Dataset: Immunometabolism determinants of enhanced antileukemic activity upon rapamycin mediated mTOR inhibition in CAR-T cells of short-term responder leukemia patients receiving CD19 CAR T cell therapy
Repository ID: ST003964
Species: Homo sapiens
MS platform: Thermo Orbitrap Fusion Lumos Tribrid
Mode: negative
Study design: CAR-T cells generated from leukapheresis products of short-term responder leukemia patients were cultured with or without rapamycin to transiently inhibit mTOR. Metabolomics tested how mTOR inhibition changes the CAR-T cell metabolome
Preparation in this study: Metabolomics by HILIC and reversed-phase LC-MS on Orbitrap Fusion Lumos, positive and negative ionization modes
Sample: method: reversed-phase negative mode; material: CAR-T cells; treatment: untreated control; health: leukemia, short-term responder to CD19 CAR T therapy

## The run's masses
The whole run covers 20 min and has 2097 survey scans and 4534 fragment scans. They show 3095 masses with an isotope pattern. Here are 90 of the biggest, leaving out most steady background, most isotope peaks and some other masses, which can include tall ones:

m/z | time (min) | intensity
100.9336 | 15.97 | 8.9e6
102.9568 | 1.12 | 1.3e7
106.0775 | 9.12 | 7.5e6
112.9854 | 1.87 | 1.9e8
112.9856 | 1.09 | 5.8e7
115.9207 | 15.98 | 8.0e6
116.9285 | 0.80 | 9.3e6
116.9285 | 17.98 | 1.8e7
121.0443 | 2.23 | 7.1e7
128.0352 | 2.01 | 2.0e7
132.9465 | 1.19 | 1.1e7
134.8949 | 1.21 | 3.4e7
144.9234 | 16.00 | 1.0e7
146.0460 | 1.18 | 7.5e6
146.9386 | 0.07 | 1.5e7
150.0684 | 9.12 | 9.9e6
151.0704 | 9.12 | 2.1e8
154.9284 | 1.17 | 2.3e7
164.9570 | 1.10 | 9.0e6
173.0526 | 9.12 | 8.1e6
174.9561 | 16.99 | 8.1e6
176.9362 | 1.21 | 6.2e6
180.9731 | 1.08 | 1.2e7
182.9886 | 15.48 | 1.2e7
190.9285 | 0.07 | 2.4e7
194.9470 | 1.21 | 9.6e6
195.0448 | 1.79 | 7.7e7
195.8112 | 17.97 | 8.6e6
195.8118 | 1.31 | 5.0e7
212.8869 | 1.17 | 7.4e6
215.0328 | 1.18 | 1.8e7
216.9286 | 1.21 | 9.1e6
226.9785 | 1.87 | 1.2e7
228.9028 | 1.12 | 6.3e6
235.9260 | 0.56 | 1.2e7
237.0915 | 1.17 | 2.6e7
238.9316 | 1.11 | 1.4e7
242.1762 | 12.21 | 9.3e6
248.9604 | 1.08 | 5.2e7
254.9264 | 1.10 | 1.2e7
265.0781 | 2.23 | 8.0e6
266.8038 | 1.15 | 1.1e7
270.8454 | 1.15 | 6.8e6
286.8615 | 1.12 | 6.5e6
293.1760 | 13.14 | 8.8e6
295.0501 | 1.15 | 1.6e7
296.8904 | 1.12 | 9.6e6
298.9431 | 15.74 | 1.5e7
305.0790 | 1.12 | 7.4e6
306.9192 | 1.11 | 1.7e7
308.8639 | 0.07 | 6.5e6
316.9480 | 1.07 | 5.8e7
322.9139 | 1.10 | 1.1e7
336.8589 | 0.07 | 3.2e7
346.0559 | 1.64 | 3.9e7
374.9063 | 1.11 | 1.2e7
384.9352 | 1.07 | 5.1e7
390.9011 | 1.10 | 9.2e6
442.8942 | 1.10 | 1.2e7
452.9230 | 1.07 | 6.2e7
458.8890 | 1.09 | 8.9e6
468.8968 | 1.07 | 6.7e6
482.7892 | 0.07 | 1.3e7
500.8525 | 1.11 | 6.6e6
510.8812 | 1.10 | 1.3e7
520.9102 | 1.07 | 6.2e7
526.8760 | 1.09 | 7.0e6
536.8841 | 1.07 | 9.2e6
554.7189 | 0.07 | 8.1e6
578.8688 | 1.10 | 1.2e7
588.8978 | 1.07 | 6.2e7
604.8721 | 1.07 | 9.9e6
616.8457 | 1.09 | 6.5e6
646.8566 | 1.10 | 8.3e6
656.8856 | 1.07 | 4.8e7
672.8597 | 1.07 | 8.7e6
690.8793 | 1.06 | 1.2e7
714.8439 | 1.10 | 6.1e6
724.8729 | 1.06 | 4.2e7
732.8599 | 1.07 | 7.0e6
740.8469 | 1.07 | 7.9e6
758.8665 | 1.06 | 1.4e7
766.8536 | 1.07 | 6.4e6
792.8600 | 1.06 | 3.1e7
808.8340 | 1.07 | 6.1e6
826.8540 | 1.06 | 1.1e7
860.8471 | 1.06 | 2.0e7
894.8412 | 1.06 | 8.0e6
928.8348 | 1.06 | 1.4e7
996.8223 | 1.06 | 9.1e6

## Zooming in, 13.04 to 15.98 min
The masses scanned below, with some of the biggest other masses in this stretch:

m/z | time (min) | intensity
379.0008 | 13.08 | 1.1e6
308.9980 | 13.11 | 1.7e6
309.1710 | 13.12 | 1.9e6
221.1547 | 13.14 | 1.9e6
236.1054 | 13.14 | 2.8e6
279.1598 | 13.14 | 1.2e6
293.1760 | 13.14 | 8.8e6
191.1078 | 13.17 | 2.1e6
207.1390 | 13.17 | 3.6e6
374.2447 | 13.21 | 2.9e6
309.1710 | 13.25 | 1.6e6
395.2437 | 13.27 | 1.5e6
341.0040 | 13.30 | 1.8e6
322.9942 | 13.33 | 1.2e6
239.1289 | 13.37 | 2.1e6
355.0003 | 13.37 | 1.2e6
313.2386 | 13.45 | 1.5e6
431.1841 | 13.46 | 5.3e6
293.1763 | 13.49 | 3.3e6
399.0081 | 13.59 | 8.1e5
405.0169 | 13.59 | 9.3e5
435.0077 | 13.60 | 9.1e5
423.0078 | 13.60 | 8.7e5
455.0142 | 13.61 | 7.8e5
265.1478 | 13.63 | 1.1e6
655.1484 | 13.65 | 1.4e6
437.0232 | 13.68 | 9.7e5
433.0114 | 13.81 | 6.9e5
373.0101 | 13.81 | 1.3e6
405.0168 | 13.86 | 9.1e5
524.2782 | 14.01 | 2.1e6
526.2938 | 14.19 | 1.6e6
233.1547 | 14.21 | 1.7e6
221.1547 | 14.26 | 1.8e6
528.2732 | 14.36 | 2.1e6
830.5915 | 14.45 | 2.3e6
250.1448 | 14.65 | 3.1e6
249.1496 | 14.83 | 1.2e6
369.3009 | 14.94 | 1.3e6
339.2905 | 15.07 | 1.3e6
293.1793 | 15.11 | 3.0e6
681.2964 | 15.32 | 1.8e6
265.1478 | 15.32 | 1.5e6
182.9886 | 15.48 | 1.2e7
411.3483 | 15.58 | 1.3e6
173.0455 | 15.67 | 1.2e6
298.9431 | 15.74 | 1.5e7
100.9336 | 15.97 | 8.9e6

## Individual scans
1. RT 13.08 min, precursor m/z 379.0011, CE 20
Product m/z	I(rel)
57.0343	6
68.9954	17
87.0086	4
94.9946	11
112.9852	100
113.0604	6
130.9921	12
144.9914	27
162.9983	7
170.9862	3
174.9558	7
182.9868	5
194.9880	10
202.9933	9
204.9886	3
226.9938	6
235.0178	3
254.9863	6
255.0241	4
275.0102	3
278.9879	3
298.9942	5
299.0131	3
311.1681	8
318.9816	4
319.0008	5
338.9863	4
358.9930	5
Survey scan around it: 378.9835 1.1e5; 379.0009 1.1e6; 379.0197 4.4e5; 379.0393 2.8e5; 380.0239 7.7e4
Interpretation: Unknown.

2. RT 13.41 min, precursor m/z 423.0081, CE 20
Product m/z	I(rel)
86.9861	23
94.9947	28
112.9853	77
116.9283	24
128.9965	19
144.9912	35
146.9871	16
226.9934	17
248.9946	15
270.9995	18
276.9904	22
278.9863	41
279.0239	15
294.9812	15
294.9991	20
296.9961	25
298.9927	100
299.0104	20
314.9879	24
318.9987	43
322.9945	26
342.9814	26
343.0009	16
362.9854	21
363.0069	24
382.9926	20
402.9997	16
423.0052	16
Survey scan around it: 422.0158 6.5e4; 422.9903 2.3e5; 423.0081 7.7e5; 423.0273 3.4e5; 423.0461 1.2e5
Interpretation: Unknown. The spectrum may be mixed.

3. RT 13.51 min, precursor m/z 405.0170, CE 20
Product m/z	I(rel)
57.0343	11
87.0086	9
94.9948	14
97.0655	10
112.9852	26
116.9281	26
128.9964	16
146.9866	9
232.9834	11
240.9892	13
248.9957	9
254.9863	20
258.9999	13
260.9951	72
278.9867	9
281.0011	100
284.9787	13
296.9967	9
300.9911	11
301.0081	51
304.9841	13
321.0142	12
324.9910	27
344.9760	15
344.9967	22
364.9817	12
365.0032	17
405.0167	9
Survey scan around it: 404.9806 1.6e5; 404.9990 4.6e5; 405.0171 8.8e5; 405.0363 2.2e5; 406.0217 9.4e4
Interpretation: Unassigned. The spectrum may be mixed.

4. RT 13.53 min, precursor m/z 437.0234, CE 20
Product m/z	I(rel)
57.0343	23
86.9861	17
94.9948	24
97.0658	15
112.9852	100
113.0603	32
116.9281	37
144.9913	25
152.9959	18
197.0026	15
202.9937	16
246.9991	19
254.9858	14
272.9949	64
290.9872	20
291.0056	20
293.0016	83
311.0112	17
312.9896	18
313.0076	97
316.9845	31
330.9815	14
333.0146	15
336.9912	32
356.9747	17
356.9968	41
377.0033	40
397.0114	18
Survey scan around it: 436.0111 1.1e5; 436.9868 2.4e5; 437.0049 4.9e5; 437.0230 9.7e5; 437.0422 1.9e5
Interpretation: Unassigned. The spectrum may be mixed.

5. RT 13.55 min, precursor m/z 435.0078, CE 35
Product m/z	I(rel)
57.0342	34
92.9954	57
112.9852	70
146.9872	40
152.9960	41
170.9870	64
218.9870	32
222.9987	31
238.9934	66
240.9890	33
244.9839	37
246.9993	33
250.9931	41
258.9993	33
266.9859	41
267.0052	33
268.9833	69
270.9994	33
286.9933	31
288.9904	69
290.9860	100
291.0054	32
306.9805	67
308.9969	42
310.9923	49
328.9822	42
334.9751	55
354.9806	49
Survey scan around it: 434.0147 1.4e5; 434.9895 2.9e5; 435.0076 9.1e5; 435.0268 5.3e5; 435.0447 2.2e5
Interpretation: Not annotated. The spectrum may be mixed.

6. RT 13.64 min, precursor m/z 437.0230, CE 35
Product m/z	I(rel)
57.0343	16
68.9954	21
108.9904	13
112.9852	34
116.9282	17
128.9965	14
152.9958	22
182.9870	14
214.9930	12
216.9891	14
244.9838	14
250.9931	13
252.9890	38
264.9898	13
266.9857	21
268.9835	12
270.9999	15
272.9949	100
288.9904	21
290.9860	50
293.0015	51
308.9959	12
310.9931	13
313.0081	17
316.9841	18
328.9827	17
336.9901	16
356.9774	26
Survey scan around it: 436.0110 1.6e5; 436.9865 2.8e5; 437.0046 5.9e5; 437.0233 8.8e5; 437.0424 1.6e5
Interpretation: Unknown. The spectrum may be mixed.

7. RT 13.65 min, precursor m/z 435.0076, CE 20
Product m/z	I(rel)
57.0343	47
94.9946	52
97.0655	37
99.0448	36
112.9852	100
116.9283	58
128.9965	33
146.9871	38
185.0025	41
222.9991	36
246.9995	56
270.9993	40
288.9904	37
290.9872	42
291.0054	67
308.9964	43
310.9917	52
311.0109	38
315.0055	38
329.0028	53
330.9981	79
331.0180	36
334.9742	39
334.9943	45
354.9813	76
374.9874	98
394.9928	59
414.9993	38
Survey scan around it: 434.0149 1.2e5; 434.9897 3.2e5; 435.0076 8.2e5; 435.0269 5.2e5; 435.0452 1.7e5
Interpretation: Neutral losses: HF to 414.9993. The spectrum may be mixed.

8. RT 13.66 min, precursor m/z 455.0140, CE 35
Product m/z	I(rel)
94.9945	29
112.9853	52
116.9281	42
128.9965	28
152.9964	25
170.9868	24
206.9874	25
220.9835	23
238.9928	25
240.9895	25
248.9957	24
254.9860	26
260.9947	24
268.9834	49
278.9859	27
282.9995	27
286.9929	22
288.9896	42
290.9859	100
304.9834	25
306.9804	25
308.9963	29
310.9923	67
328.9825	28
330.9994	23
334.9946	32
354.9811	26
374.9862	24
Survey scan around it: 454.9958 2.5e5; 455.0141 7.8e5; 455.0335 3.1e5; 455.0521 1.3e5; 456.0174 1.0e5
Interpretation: Unknown. The spectrum may be mixed.

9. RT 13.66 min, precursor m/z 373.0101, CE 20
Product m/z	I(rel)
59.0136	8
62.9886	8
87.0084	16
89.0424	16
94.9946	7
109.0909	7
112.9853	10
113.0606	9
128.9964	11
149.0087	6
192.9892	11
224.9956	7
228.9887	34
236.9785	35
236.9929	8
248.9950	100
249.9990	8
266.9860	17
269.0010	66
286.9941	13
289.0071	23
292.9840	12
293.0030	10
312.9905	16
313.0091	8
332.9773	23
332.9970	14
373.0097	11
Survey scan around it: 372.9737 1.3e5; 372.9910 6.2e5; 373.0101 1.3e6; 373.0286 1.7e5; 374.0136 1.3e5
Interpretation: No confident match or formula.

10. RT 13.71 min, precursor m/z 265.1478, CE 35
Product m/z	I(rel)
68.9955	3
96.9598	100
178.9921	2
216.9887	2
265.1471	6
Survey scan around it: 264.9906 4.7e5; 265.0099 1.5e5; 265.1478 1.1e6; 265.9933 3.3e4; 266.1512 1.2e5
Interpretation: [M-H]- of C12H26O4S; probably Dodecyl sulfate, CCCCCCCCCCCCOS(=O)(=O)O or a near isomer. Confidence 0.79.
Annotated peaks:
- 96.9598: HO4S- loss of C12H24
- 265.1471: precursor

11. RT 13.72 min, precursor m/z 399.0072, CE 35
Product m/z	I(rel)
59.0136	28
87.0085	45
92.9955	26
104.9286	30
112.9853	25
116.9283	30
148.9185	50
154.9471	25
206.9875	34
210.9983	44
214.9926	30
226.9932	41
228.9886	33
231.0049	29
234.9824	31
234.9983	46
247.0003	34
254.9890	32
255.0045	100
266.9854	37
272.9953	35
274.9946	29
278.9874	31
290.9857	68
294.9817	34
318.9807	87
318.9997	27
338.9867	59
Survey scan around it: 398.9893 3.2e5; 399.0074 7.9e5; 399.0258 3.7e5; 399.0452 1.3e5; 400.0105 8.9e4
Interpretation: Not annotated. The spectrum may be mixed.

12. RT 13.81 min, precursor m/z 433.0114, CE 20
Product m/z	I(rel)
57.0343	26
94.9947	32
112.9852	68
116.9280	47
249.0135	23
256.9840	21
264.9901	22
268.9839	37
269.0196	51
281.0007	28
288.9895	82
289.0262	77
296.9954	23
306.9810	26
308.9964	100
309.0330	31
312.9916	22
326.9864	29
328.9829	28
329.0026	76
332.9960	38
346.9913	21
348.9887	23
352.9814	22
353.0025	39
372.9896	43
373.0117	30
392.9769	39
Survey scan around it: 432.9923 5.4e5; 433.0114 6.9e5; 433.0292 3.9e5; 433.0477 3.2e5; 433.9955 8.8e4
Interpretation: Neutral losses: C2H4O2 to 372.9896. The spectrum may be mixed.

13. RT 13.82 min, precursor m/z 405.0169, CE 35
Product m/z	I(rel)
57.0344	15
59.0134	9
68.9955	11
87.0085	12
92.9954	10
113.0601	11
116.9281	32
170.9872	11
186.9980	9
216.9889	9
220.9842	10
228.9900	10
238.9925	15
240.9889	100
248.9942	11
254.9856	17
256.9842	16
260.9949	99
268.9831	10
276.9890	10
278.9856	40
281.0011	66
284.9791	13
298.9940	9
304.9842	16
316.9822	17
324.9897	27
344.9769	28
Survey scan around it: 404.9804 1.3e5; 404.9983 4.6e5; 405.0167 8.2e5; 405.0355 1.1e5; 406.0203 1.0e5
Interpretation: Reads as metal adduct ion. Confidence 0.64.

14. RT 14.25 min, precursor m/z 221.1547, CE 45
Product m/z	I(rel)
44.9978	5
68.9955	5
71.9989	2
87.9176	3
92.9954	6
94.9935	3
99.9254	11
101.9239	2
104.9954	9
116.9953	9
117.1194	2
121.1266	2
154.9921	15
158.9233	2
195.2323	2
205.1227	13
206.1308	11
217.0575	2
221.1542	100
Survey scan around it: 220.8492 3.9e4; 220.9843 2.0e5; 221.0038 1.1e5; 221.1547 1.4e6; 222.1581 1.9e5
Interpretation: C14H21O2-; most likely C14H22O2 as [M-H]-. No structure assigned.

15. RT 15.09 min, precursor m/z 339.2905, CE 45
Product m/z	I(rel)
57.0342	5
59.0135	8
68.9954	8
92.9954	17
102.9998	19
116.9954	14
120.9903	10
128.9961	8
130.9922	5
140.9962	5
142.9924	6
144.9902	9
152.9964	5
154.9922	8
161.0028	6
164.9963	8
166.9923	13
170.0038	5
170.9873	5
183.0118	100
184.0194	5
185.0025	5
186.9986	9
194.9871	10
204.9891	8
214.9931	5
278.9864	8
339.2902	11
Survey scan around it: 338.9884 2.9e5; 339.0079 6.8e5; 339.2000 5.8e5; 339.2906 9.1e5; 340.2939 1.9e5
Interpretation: No confident match or formula. The spectrum may be mixed.

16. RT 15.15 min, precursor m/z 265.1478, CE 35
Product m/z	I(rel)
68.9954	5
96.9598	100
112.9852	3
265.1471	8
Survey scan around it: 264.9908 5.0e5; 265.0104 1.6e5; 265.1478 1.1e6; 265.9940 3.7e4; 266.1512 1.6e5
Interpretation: [M-H]- of C12H26O4S; probably Dodecyl sulfate, CCCCCCCCCCCCOS(=O)(=O)O or a near isomer. Confidence 0.72. Class: Organic sulfuric acids and derivatives.
Annotated peaks:
- 96.9598: HO4S- loss of C12H24
- 265.1471: precursor
Ranked candidates for C12H26O4S [M-H]-:
- Dodecyl sulfate, CCCCCCCCCCCCOS(=O)(=O)O: 45%
- not listed: 55%

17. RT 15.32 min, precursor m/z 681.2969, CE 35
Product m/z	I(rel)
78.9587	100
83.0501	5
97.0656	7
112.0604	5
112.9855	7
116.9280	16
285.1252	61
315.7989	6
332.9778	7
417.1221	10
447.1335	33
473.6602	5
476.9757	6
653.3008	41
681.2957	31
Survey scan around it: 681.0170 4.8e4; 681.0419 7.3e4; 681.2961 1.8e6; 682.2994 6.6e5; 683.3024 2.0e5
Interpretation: Neutral losses: CO to 653.3008.

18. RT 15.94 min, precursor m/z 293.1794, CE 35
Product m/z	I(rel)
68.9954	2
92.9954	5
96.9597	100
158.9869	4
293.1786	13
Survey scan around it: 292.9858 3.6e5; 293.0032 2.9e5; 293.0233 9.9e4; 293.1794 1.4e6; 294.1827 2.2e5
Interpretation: [M-H]- of C14H30O4S; a weak lead is Myristyl sulfate, CCCCCCCCCCCCCCOS(=O)(=O)O or something close to it. Confidence 0.57. Class: Organic sulfuric acids and derivatives.
Annotated peaks:
- 96.9597: HO4S- loss of C14H28
- 293.1786: precursor

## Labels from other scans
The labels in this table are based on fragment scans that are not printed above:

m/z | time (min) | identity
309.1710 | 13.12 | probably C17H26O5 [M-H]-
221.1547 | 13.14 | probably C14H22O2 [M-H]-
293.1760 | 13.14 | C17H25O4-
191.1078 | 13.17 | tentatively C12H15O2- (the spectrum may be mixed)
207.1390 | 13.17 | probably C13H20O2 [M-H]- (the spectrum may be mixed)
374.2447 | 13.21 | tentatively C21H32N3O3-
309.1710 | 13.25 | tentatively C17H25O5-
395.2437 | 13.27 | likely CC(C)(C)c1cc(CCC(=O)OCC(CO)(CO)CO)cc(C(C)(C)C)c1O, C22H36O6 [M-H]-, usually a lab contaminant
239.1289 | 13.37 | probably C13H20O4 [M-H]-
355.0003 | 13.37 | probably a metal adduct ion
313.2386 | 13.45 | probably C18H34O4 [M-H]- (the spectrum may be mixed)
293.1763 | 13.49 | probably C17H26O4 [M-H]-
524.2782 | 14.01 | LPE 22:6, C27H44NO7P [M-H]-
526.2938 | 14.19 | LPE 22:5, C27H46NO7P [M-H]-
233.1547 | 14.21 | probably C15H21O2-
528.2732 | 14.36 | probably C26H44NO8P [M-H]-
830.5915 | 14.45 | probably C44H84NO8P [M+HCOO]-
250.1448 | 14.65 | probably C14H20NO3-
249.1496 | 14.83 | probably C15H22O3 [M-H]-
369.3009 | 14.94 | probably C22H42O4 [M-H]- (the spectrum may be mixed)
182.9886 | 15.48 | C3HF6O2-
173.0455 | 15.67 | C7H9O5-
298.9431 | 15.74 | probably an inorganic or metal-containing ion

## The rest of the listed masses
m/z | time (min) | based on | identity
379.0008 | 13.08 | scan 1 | not assigned
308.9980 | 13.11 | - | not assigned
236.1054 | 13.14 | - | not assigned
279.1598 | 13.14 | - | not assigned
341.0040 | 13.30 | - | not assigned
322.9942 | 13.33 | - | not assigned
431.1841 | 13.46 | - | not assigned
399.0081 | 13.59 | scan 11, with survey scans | probably an isotope peak of 397.0107
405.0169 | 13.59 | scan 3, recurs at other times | not assigned (perhaps background, or a peak's tail)
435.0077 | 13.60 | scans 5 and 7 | not assigned
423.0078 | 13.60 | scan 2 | not assigned
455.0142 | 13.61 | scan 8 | not assigned
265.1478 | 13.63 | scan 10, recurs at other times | likely Dodecyl sulfate or an isomer, C12H26O4S [M-H]-, usually a lab contaminant (perhaps background, or a peak's tail)
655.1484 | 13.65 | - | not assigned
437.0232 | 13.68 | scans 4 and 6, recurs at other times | not assigned (perhaps background, or a peak's tail)
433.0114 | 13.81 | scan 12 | not assigned
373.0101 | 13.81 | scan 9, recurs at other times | not assigned (perhaps background, or a peak's tail)
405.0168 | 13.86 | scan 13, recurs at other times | probably a metal adduct ion (perhaps background, or a peak's tail)
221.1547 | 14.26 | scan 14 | probably C14H22O2 [M-H]-
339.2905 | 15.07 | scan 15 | not assigned
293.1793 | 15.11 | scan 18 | tentatively Myristyl sulfate or an isomer, C14H30O4S [M-H]-, usually a lab contaminant
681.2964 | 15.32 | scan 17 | not assigned
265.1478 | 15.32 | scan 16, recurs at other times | likely Dodecyl sulfate or an isomer, C12H26O4S [M-H]-, usually a lab contaminant (perhaps background, or a peak's tail)
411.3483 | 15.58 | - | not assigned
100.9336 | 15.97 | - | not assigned